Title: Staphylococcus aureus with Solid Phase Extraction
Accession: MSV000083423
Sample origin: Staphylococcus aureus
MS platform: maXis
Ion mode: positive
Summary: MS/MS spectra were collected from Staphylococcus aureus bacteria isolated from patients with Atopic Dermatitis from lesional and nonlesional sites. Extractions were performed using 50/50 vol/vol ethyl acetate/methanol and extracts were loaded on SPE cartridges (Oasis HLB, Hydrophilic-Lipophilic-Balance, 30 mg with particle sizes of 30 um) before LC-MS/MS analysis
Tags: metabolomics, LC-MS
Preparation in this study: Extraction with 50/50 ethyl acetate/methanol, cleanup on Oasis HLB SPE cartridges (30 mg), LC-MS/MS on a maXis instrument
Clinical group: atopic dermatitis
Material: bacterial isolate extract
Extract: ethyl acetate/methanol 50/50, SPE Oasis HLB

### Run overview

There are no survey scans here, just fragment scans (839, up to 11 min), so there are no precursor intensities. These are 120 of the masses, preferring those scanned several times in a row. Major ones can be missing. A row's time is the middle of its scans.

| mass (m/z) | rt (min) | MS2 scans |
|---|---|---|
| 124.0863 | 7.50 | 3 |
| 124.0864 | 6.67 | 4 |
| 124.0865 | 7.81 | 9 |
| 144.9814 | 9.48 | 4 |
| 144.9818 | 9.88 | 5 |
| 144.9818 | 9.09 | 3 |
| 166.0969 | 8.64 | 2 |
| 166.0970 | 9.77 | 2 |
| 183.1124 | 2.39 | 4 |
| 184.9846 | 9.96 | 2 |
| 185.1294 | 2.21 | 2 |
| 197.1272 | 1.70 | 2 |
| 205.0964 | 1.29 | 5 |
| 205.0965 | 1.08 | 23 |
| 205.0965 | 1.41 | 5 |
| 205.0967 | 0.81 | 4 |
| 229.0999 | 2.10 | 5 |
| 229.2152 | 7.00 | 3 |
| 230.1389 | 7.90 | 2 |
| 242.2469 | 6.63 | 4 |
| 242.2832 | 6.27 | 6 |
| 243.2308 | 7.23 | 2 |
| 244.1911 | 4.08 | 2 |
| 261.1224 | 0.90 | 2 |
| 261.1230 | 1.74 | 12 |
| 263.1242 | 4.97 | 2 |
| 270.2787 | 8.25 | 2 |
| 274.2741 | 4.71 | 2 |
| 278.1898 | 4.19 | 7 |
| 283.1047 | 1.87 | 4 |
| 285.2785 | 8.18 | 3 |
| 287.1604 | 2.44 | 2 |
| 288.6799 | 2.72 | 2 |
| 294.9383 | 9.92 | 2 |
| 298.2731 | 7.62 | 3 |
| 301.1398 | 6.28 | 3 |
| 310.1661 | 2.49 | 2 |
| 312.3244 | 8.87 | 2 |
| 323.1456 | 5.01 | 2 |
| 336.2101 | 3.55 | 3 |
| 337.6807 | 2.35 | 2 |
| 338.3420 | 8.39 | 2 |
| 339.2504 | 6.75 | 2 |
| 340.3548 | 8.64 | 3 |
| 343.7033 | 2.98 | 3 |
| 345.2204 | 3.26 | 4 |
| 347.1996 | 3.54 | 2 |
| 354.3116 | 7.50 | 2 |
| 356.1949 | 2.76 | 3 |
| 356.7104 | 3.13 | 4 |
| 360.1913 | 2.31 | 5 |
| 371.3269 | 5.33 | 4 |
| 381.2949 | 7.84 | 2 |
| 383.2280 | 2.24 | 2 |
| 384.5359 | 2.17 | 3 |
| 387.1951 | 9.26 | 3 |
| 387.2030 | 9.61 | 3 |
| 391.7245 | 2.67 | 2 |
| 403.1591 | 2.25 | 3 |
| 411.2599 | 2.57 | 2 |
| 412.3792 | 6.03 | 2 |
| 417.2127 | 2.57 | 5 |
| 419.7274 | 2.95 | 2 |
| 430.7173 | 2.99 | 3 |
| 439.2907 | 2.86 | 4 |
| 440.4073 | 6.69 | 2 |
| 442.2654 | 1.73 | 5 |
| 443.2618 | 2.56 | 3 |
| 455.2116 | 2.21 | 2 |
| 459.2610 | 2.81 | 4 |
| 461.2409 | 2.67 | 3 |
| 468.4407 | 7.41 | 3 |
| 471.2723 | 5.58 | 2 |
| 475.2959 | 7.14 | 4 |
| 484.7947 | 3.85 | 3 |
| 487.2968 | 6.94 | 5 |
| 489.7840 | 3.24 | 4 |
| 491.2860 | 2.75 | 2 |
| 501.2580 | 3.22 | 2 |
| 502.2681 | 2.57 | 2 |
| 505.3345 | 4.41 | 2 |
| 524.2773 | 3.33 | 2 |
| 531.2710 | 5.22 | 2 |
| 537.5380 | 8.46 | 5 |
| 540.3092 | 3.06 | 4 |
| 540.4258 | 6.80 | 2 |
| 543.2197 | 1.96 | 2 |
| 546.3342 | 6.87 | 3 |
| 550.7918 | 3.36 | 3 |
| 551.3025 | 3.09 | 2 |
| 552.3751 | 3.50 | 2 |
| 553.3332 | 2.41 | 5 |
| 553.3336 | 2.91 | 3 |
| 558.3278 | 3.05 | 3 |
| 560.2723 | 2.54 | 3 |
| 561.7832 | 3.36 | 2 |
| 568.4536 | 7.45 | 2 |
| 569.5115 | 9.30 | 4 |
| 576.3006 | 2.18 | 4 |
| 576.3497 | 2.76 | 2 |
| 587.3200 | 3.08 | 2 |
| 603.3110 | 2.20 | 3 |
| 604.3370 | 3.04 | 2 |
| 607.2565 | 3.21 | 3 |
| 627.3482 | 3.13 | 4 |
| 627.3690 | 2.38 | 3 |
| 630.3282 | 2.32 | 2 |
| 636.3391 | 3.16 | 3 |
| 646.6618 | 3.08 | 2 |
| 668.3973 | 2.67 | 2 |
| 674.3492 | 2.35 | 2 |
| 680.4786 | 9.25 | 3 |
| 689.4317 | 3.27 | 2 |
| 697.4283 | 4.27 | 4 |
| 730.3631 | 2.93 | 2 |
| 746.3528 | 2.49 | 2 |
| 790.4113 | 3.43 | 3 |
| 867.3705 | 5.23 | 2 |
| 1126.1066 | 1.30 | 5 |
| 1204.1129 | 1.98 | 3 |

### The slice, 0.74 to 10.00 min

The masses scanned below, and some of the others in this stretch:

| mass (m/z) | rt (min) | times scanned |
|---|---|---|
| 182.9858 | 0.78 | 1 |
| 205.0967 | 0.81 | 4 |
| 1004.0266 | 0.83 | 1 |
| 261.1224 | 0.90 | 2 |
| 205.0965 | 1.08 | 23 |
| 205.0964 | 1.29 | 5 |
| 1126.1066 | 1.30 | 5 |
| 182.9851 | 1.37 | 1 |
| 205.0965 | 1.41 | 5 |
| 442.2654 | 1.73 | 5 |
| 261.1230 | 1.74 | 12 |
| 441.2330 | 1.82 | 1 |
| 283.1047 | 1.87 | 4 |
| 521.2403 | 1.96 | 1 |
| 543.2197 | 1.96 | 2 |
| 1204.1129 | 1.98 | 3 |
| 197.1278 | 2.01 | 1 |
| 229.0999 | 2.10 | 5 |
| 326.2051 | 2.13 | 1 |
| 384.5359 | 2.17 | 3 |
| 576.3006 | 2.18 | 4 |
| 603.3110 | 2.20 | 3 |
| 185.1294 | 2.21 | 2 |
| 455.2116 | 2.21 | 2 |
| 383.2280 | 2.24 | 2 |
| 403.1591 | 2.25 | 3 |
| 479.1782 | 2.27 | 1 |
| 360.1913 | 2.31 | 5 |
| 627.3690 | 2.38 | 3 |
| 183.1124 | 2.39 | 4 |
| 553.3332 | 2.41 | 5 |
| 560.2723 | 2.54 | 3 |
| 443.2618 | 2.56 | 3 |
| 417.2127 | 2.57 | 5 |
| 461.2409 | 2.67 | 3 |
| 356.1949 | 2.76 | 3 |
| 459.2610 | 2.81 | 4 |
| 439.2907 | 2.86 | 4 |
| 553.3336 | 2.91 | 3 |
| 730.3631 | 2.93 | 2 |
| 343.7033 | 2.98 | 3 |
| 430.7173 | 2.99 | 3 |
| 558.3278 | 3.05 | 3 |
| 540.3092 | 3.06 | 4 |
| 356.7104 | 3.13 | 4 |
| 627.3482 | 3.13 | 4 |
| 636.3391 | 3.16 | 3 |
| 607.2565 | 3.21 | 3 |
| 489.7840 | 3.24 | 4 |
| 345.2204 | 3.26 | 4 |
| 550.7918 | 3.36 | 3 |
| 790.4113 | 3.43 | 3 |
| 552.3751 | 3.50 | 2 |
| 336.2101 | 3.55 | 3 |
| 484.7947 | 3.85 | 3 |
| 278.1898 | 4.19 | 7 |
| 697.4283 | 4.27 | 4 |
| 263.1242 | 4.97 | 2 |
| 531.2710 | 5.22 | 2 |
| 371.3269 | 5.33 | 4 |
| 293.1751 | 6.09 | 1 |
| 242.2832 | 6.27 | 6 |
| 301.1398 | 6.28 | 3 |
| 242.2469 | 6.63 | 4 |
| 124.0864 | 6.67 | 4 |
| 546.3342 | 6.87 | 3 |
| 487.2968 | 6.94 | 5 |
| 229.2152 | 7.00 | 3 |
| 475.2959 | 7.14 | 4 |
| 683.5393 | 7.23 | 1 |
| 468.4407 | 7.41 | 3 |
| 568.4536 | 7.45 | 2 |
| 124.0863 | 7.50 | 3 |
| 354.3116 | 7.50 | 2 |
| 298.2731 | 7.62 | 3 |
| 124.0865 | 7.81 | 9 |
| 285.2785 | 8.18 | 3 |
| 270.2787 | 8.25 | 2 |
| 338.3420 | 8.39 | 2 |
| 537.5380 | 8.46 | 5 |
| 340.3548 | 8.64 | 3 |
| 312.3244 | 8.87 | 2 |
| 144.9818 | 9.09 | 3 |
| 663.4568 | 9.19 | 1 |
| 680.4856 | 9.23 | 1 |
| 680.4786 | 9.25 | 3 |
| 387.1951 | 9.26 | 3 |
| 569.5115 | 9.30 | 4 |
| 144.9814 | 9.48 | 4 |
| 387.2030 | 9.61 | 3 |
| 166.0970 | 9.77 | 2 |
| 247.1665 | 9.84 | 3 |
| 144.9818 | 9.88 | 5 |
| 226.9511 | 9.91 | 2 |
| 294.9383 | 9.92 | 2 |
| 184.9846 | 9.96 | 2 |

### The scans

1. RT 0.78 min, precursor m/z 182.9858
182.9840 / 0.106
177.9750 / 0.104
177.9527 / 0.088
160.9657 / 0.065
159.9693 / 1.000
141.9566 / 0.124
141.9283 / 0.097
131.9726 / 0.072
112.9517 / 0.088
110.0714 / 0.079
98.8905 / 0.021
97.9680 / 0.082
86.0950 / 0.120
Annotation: Reads as inorganic or metal-containing ion. Estimated probability 0.80.

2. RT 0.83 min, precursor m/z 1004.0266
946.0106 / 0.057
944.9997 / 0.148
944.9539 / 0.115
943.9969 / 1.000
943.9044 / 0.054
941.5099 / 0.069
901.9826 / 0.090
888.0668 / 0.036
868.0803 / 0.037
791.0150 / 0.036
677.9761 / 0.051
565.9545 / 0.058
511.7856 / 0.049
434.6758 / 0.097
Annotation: Neutral losses: C3H9N to 944.9539, C2H4O2 to 943.9969. Formula: undetermined. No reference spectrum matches.

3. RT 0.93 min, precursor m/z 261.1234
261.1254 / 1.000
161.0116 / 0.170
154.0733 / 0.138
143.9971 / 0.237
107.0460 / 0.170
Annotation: Ion formula probably C14H17N2O3+. A better scan would help confirm this. Estimated probability 0.81.
Annotated peaks: 107.0460 C2H7N2O3+; 261.1254 C14H17N2O3+ precursor

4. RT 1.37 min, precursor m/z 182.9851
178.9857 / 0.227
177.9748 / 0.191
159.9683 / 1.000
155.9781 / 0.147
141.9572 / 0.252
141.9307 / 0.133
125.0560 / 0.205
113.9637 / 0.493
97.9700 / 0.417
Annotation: Reads as inorganic or metal-containing ion. Estimated probability 0.80.

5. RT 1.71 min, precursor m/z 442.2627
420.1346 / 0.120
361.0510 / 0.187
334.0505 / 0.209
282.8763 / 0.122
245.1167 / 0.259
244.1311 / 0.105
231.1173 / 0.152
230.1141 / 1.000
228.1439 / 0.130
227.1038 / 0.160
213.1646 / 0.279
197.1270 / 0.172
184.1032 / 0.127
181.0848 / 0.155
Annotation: C20H36N5O6+; most likely C20H35N5O6 as [M+H]+. No structure assigned. A better scan would help confirm this. Estimated probability 0.80.
Annotated peaks: 181.0848 C10H13O3+; 197.1270 C10H17N2O2+; 213.1646 C16H21+; 228.1439 C9H18N5O2+

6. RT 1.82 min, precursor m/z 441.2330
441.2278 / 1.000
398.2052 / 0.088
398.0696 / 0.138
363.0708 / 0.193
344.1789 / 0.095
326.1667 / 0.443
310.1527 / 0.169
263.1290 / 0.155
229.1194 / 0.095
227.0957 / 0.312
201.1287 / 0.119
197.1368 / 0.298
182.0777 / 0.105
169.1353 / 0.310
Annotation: C20H33N4O7+; most likely C20H32N4O7 as [M+H]+. No structure assigned. A better scan would help confirm this. Estimated probability 0.93.
Annotated peaks: 197.1368 C9H17N4O+; 201.1287 C14H17O+; 227.0957 C5H15N4O6+; 310.1527 C18H20N3O2+; 326.1667 C15H24N3O5+; 344.1789 C15H26N3O6+ loss of C5H7NO; 441.2278 C20H33N4O7+ precursor

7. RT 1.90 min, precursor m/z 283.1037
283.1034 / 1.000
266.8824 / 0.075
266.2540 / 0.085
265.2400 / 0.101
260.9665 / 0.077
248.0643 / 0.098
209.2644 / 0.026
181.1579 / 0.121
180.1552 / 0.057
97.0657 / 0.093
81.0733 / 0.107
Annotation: Ion formula C14H16N2NaO3+; adduct and structure open. Another ion of the same compound would help confirm this.

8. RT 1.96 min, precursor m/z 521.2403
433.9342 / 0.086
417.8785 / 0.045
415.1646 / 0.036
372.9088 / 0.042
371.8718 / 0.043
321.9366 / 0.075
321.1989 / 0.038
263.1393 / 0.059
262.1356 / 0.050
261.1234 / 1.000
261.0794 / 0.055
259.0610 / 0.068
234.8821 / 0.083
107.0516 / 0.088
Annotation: Ion formula C28H33N4O6+; adduct and structure open. A better scan would help confirm this. Estimated probability 0.96.
Annotated peaks: 261.0794 C8H13N4O6+; 262.1356 C17H16N3+

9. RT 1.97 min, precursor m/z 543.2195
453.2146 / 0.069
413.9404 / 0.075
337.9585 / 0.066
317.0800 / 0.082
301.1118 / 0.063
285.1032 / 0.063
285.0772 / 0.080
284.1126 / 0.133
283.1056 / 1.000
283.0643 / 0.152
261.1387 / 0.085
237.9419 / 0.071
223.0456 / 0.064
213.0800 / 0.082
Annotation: Ion formula C28H32N4NaO6+; adduct and structure open. A better scan would help confirm this. Estimated probability 0.96.
Annotated peaks: 213.0800 C4H13N4O6+

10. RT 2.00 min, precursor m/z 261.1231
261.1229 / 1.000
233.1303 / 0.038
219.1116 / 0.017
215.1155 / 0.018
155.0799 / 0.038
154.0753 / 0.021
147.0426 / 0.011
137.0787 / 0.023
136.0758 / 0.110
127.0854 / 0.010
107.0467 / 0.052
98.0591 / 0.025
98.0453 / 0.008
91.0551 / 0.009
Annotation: [M+H]+ of C14H16N2O3; probably cyclo(tyrosyl-prolyl), O=C1NC(Cc2ccc(O)cc2)C(=O)N2CCCC12 or a near isomer. Estimated probability 0.83.
Annotated peaks: 91.0551 C7H7+; 98.0591 C5H8NO+; 127.0854 C6H11N2O+; 136.0758 C8H10NO+; 147.0426 C9H7O2+; 155.0799 C7H11N2O2+; 215.1155 C13H15N2O+ loss of CH2O2; 219.1116 C12H15N2O2+ loss of C2H2O; 261.1229 C14H17N2O3+ precursor

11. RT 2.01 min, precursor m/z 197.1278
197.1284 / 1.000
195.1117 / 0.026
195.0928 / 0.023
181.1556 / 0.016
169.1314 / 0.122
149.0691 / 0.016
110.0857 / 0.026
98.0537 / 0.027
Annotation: Ion formula probably C10H17N2O2+. Estimated probability 0.68.
Annotated peaks: 149.0691 C8H9N2O+; 169.1314 C9H17N2O+ loss of CO; 197.1284 C10H17N2O2+ precursor

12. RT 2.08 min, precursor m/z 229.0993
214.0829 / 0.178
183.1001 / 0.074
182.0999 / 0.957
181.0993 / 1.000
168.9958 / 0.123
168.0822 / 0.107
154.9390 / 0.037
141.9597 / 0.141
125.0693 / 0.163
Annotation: Candidate ion formulas, none certain: C10H17N2O2S+, score 0.52. Assuming C10H17N2O2S+: assigned product ions: 168.0822 C9H14NS+, 125.0693 C6H9N2O+. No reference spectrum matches.

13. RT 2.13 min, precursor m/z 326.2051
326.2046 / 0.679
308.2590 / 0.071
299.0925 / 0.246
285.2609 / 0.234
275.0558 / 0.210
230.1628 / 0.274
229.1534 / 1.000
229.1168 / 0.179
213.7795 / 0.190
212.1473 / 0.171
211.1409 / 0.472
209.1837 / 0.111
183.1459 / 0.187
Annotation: C16H28N3O4+; most likely C16H27N3O4 as [M+H]+. No structure assigned. A better scan would help confirm this. Estimated probability 0.72.
Ranked candidates for C16H27N3O4 [M+H]+: Pro-Leu-Pro, CC(C)CC(NC(=O)C1CCCN1)C(=O)N1CCCC1C(=O)O: 19%; Pro-Ile-Pro, CCC(C)C(NC(=O)C1CCCN1)C(=O)N1CCCC1C(=O)O: 12%; CC(C)C(NC(=O)C1CCN(C(=O)C2CCCN2)CC1)C(=O)O: 3%; something else: 66%
Annotated peaks: 211.1409 C11H19N2O2+; 229.1168 C10H17N2O4+ loss of C6H11N; 229.1534 C11H21N2O3+ loss of C5H7NO; 230.1628 C14H20N3+; 326.2046 C16H28N3O4+ precursor

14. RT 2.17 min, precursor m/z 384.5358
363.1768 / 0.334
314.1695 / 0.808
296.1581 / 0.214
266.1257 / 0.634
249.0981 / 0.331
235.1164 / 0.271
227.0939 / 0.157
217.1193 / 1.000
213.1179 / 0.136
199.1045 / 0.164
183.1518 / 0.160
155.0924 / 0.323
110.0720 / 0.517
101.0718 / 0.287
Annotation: By mass alone: 101.0718 C4H9N2O+. Formula: undetermined. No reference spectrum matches.

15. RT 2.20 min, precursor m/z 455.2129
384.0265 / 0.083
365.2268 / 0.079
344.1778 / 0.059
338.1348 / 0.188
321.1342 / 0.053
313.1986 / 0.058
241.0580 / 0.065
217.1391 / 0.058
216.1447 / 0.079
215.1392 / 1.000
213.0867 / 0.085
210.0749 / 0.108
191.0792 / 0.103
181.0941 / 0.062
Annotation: Ion formula C20H31N4O8+; adduct and structure open. A better scan would help confirm this. Estimated probability 0.94.
Ranked candidates for C20H32N4O9 [M+H-H2O]+: CC(C)C(NC(=O)C1CCCN1C(=O)C(CCC(=O)O)NC(=O)C(N)CCC(=O)O)C(=O)O (in silico): 17%; something else: 83%
Annotated peaks: 191.0792 C10H11N2O2+; 210.0749 C10H12NO4+; 213.0867 C9H13N2O4+; 215.1392 C10H19N2O3+; 338.1348 C15H20N3O6+; 344.1778 C15H26N3O6+

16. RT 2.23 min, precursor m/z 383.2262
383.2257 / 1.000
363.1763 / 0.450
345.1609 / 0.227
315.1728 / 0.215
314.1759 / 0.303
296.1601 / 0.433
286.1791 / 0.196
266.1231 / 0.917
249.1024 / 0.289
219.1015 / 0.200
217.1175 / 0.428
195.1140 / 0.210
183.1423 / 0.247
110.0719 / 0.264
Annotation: Formula: undetermined. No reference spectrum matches.

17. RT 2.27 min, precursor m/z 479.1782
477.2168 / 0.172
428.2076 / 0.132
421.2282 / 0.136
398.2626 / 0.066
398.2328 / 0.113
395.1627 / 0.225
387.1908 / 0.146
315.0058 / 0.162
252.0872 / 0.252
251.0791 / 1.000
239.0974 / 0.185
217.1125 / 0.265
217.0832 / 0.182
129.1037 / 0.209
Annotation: Ion formula probably C20H32N4NaO4S2+. A better scan would help confirm this. Estimated probability 0.76.
Ranked candidates for C10H16N2O2S [2M+Na]+: Thiobutabarbital, CCC(C)C1(CC)C(=O)NC(=S)NC1=O: 11%; something else: 89%
Annotated peaks: 252.0872 C13H18NS2+; 387.1908 C17H31N4O2S2+ loss of C3HNaO2

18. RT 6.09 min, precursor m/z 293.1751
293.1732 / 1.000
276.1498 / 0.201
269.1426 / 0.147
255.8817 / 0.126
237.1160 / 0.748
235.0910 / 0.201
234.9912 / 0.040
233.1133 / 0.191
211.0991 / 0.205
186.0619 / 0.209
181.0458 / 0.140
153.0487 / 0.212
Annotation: Ion formula probably C17H25O4+. A better scan would help confirm this. Much of the strong signal is not assigned to this ion.

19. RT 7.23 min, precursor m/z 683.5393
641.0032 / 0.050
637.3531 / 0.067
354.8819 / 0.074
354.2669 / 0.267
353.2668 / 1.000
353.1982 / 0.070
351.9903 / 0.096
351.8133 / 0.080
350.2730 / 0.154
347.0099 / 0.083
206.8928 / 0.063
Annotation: Ion formula probably C38H76NaO8+. Estimated probability 0.65.

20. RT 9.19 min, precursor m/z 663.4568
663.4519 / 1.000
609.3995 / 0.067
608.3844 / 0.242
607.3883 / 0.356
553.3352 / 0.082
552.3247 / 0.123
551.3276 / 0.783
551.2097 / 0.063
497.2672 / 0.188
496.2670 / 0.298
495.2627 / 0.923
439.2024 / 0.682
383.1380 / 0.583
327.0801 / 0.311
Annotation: [M+H]+ of C42H63O4P. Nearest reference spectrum Tris(2,4-di-tert-butylphenyl)phosphate, CC(C)(C)c1ccc(OP(=O)(Oc2ccc(C(C)(C)C)cc2C(C)(C)C)Oc2ccc(C(C)(C)C)cc2C(C)(C)C)c(C(C)(C)C)c1; the fit is partial, so an isomer is as likely.
Annotated peaks: 383.1380 C22H24O4P+; 439.2024 C26H32O4P+; 495.2627 C30H40O4P+; 551.3276 C34H48O4P+; 607.3883 C38H56O4P+ loss of C4H8; 609.3995 C38H58O4P+ loss of C4H6; 663.4519 C42H64O4P+ precursor

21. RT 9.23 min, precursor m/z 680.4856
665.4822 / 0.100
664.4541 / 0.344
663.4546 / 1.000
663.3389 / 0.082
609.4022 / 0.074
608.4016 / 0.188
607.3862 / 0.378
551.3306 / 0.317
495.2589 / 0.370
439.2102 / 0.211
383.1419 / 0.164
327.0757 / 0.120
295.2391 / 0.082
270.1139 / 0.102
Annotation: Comes out with scan 20, and together they fit one molecule, C42H63O4P, as [M+H]+ there and [M+NH4]+ here. [M+NH4]+ of C42H63O4P; best candidate, uncertain: Tris(2,4-di-tert-butylphenyl)phosphate, CC(C)(C)c1ccc(OP(=O)(Oc2ccc(C(C)(C)C)cc2C(C)(C)C)Oc2ccc(C(C)(C)C)cc2C(C)(C)C)c(C(C)(C)C)c1. A better scan would help confirm this. Estimated probability 0.59.
Ranked candidates for C42H63O4P [M+NH4]+: Tris(2,4-di-tert-butylphenyl)phosphate, CC(C)(C)c1ccc(OP(=O)(Oc2ccc(C(C)(C)C)cc2C(C)(C)C)Oc2ccc(C(C)(C)C)cc2C(C)(C)C)c(C(C)(C)C)c1: 59%; something else: 41%
Annotated peaks: 383.1419 C22H24O4P+; 495.2589 C30H40O4P+; 551.3306 C34H48O4P+; 607.3862 C38H56O4P+ loss of C4H11N; 663.4546 C42H64O4P+ loss of NH3

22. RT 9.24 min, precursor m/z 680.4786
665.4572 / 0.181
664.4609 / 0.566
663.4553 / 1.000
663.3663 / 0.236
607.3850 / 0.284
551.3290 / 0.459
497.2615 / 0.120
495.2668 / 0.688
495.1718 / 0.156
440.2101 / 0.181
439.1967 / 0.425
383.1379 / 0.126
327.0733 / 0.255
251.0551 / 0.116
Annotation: Elutes with scan 20, and together they fit one molecule, C42H63O4P, as [M+H]+ there and [M+NH4]+ here. Likely Tris(2,4-di-tert-butylphenyl)phosphate, CC(C)(C)c1ccc(OP(=O)(Oc2ccc(C(C)(C)C)cc2C(C)(C)C)Oc2ccc(C(C)(C)C)cc2C(C)(C)C)c(C(C)(C)C)c1 (C42H63O4P, [M+NH4]+). Estimated probability 0.77.
Ranked candidates for C42H63O4P [M+NH4]+: Tris(2,4-di-tert-butylphenyl)phosphate, CC(C)(C)c1ccc(OP(=O)(Oc2ccc(C(C)(C)C)cc2C(C)(C)C)Oc2ccc(C(C)(C)C)cc2C(C)(C)C)c(C(C)(C)C)c1: 77%; something else: 23%
Annotated peaks: 327.0733 C18H16O4P+; 383.1379 C22H24O4P+; 439.1967 C26H32O4P+; 495.2668 C30H40O4P+; 551.3290 C34H48O4P+; 607.3850 C38H56O4P+ loss of C4H11N; 663.4553 C42H64O4P+ loss of NH3

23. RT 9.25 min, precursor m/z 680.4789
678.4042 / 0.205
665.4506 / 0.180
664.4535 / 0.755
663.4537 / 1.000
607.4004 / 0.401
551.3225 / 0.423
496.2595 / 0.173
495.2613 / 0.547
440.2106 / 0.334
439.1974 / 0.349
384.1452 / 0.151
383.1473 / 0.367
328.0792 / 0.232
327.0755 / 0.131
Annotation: Appears at about the same time as scan 20, and together they fit one molecule, C42H63O4P, as [M+H]+ there and [M+NH4]+ here. So this ion is probably C42H67NO4P+.
Annotated peaks: 439.1974 C26H32O4P+; 495.2613 C30H40O4P+; 496.2595 C29H39NO4P+; 551.3225 C34H48O4P+; 663.4537 C42H64O4P+ loss of NH3; 664.4535 C41H63NO4P+ loss of CH4

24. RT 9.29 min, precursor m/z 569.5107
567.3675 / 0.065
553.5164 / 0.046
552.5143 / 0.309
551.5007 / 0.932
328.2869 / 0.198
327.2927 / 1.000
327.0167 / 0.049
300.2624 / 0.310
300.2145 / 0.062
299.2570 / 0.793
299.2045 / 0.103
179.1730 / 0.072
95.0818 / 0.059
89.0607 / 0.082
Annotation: Ion formula C35H69O5+; adduct and structure open. A better scan would help confirm this. Estimated probability 0.91.
Annotated peaks: 299.2570 C18H35O3+; 551.5007 C35H67O4+ loss of H2O

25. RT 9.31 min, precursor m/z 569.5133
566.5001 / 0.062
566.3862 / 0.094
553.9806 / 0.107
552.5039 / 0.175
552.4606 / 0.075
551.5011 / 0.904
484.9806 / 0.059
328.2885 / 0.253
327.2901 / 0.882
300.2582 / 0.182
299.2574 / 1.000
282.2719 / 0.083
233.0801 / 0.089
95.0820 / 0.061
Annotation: C35H69O5+; most likely C35H68O5 as [M+H]+. No structure assigned. A better scan would help confirm this. Estimated probability 0.71.
Annotated peaks: 299.2574 C18H35O3+; 327.2901 C20H39O3+; 551.5011 C35H67O4+ loss of H2O

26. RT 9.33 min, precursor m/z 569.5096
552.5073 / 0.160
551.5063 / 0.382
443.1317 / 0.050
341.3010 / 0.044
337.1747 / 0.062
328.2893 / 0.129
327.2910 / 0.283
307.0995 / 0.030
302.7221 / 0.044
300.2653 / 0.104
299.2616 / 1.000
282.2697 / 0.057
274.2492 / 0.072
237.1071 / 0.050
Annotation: Ion formula C35H69O5+; adduct and structure open. A better scan would help confirm this. Much of the strong signal is not assigned to this ion.

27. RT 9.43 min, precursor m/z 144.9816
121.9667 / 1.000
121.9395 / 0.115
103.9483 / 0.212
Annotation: Ion formula probably C2H7ClO3P+. Much of the strong signal is not assigned to this ion.

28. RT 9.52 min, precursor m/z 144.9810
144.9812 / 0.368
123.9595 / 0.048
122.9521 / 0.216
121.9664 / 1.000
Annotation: Ion formula probably C2H7ClO3P+. Much of the strong signal is not assigned to this ion.

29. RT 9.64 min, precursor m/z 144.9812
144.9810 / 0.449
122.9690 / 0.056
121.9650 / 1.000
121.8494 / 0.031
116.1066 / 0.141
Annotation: Ion formula probably C2H7ClO3P+. Much of the strong signal is not assigned to this ion.

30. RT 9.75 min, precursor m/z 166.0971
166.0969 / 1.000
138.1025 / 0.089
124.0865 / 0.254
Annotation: C8H12N3O+; most likely C8H11N3O as [M+H]+. No structure assigned. Estimated probability 0.83.
Annotated peaks: 124.0865 C6H10N3+ loss of C2H2O; 138.1025 C7H12N3+ loss of CO; 166.0969 C8H12N3O+ precursor

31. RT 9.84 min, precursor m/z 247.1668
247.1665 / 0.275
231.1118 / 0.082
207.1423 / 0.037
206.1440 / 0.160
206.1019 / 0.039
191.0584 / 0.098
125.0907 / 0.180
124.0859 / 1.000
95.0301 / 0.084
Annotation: Ion formula C12H19N6+; adduct and structure open. A better scan would help confirm this. Estimated probability 0.93.
Annotated peaks: 124.0859 C6H10N3+; 247.1665 C12H19N6+ precursor

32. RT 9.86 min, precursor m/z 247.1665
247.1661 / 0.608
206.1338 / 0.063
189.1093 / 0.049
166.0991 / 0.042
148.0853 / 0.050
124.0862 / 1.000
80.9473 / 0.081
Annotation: Ion formula probably C16H23O2+. Estimated probability 0.54.

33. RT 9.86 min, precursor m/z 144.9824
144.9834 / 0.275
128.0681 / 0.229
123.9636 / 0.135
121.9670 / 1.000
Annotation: Ion formula C5H2N2NaS+; adduct and structure open. A better scan would help confirm this. Much of the strong signal is not assigned to this ion.

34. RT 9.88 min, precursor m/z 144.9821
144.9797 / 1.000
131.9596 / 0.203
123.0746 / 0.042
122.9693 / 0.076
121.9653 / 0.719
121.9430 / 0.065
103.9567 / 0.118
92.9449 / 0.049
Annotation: Likely chromium adduct ion: CrC2H7NO3+. Estimated probability 0.86.

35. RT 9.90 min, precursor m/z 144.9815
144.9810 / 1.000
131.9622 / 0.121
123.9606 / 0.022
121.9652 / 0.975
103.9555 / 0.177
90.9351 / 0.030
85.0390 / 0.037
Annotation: Reads as inorganic or metal-containing ion. Estimated probability 0.80.

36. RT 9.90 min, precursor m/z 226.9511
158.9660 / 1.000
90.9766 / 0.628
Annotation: Reads as salt cluster ion. Estimated probability 0.97.

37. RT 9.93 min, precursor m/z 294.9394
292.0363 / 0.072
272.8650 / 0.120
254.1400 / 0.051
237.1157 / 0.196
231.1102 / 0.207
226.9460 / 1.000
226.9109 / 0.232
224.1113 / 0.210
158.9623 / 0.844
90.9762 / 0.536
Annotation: Reads as salt cluster ion. A better scan would help confirm this. Estimated probability 0.94.

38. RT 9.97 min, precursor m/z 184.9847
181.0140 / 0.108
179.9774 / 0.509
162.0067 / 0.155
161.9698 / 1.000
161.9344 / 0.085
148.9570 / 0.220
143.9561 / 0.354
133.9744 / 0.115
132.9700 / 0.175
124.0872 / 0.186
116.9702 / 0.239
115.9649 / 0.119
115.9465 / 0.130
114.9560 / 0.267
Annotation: Reads as inorganic or metal-containing ion. A better scan would help confirm this. Estimated probability 0.78.

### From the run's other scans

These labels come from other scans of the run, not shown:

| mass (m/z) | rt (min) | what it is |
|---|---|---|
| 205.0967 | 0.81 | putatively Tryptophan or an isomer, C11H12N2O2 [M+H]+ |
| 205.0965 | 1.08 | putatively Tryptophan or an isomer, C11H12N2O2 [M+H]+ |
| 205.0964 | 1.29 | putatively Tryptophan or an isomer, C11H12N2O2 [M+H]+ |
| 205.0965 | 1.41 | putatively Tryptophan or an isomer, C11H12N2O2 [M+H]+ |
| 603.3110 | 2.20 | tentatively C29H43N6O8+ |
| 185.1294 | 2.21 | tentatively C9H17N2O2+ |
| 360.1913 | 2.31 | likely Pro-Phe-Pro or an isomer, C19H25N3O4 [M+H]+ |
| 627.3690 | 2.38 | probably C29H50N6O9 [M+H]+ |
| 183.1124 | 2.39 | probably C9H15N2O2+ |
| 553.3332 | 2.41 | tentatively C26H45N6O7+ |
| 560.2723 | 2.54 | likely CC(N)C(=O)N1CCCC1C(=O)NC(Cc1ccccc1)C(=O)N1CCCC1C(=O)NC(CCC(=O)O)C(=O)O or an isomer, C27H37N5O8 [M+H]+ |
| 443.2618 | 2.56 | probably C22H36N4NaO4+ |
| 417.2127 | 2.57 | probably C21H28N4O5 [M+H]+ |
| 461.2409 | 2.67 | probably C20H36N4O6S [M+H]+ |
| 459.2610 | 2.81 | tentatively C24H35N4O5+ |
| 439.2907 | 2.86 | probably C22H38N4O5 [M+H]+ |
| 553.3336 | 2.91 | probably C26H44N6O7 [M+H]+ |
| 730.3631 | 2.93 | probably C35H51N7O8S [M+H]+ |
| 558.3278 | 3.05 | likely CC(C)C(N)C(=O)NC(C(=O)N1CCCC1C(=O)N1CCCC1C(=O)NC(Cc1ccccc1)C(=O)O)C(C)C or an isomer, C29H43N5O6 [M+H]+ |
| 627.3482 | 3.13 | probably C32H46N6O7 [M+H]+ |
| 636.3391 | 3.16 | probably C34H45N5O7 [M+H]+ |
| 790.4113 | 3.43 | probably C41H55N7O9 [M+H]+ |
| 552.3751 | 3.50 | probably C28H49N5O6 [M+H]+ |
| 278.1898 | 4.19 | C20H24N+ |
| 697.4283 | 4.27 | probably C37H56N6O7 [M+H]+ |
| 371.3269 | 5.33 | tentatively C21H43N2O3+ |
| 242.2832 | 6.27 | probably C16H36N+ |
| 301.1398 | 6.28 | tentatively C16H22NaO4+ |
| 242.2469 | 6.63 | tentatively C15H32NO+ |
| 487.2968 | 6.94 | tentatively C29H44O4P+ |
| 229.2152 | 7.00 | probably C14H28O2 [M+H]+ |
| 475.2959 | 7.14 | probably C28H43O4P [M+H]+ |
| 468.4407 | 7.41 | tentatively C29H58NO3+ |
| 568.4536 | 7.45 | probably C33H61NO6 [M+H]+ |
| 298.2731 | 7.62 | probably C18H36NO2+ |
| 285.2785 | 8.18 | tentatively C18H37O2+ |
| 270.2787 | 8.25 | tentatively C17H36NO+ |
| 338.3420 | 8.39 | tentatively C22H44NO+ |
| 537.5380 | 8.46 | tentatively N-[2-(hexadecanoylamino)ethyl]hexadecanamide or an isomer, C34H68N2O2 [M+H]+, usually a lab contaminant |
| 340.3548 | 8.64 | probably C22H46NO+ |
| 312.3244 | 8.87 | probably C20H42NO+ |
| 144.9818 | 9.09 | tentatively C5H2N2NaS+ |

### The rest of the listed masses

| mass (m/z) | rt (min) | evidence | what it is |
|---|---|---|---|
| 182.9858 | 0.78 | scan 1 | probably an inorganic or metal-containing ion |
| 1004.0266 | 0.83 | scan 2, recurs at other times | unknown (perhaps background, or a peak's tail) |
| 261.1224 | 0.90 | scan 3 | tentatively C14H17N2O3+ |
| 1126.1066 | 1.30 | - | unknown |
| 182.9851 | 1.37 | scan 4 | probably an inorganic or metal-containing ion |
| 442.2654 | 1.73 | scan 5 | probably C20H35N5O6 [M+H]+ |
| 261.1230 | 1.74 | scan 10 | likely cyclo(tyrosyl-prolyl) or an isomer, C14H16N2O3 [M+H]+ |
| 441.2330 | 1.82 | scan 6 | probably C20H32N4O7 [M+H]+ |
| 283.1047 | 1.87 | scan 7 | probably C14H16N2NaO3+ |
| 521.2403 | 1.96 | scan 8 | probably C28H33N4O6+ |
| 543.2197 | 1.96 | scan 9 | probably C28H32N4NaO6+ |
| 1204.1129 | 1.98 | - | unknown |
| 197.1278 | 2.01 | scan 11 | tentatively C10H17N2O2+ |
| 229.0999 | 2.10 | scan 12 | unknown |
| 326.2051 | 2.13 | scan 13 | probably C16H27N3O4 [M+H]+ |
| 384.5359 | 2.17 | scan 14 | unknown |
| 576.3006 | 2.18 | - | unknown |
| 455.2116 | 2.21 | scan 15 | probably C20H31N4O8+ |
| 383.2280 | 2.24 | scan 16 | unknown |
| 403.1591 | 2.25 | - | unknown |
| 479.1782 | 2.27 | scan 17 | tentatively C20H32N4NaO4S2+ |
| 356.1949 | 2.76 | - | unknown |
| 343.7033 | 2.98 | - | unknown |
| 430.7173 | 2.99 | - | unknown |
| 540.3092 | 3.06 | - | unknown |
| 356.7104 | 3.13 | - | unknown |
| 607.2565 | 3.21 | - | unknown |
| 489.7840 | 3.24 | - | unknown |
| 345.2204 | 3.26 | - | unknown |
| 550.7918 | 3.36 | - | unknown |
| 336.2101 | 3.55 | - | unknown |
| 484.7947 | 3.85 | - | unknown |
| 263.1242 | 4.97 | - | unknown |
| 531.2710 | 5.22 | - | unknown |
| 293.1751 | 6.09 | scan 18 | tentatively C17H25O4+ (the spectrum may be mixed) |
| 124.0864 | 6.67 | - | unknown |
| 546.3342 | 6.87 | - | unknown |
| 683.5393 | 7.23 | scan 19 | tentatively C38H76NaO8+ |
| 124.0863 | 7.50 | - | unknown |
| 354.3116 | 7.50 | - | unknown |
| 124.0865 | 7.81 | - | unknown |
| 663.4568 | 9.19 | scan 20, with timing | probably [M+H]+ of the molecule that gives 680.4786 (likely Tris(2,4-di-tert-butylphenyl)phosphate), usually a lab contaminant |
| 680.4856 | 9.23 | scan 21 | tentatively Tris(2,4-di-tert-butylphenyl)phosphate, C42H63O4P [M+NH4]+, usually a lab contaminant |
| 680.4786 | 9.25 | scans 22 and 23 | likely Tris(2,4-di-tert-butylphenyl)phosphate, C42H63O4P [M+NH4]+, usually a lab contaminant |
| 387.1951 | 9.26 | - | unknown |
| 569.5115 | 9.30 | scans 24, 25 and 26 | probably C35H68O5 [M+H]+ |
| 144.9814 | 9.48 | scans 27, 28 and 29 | tentatively C2H7ClO3P+ (the spectrum may be mixed) |
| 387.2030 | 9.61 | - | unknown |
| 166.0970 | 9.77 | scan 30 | probably C8H11N3O [M+H]+ |
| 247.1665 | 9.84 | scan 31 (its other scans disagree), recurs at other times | probably C12H19N6+ (perhaps background, or a peak's tail) |
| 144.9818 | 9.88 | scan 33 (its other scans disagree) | probably C5H2N2NaS+ (the spectrum may be mixed) |
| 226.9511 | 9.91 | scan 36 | probably a salt cluster ion |
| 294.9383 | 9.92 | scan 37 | probably a salt cluster ion |
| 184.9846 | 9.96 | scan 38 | probably an inorganic or metal-containing ion |

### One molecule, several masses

- At 9.25 min, 2 masses probably come from one molecule, likely Tris(2,4-di-tert-butylphenyl)phosphate (C42H63O4P), usually a lab contaminant: 680.4786 [M+NH4]+ and 663.4568 [M+H]+.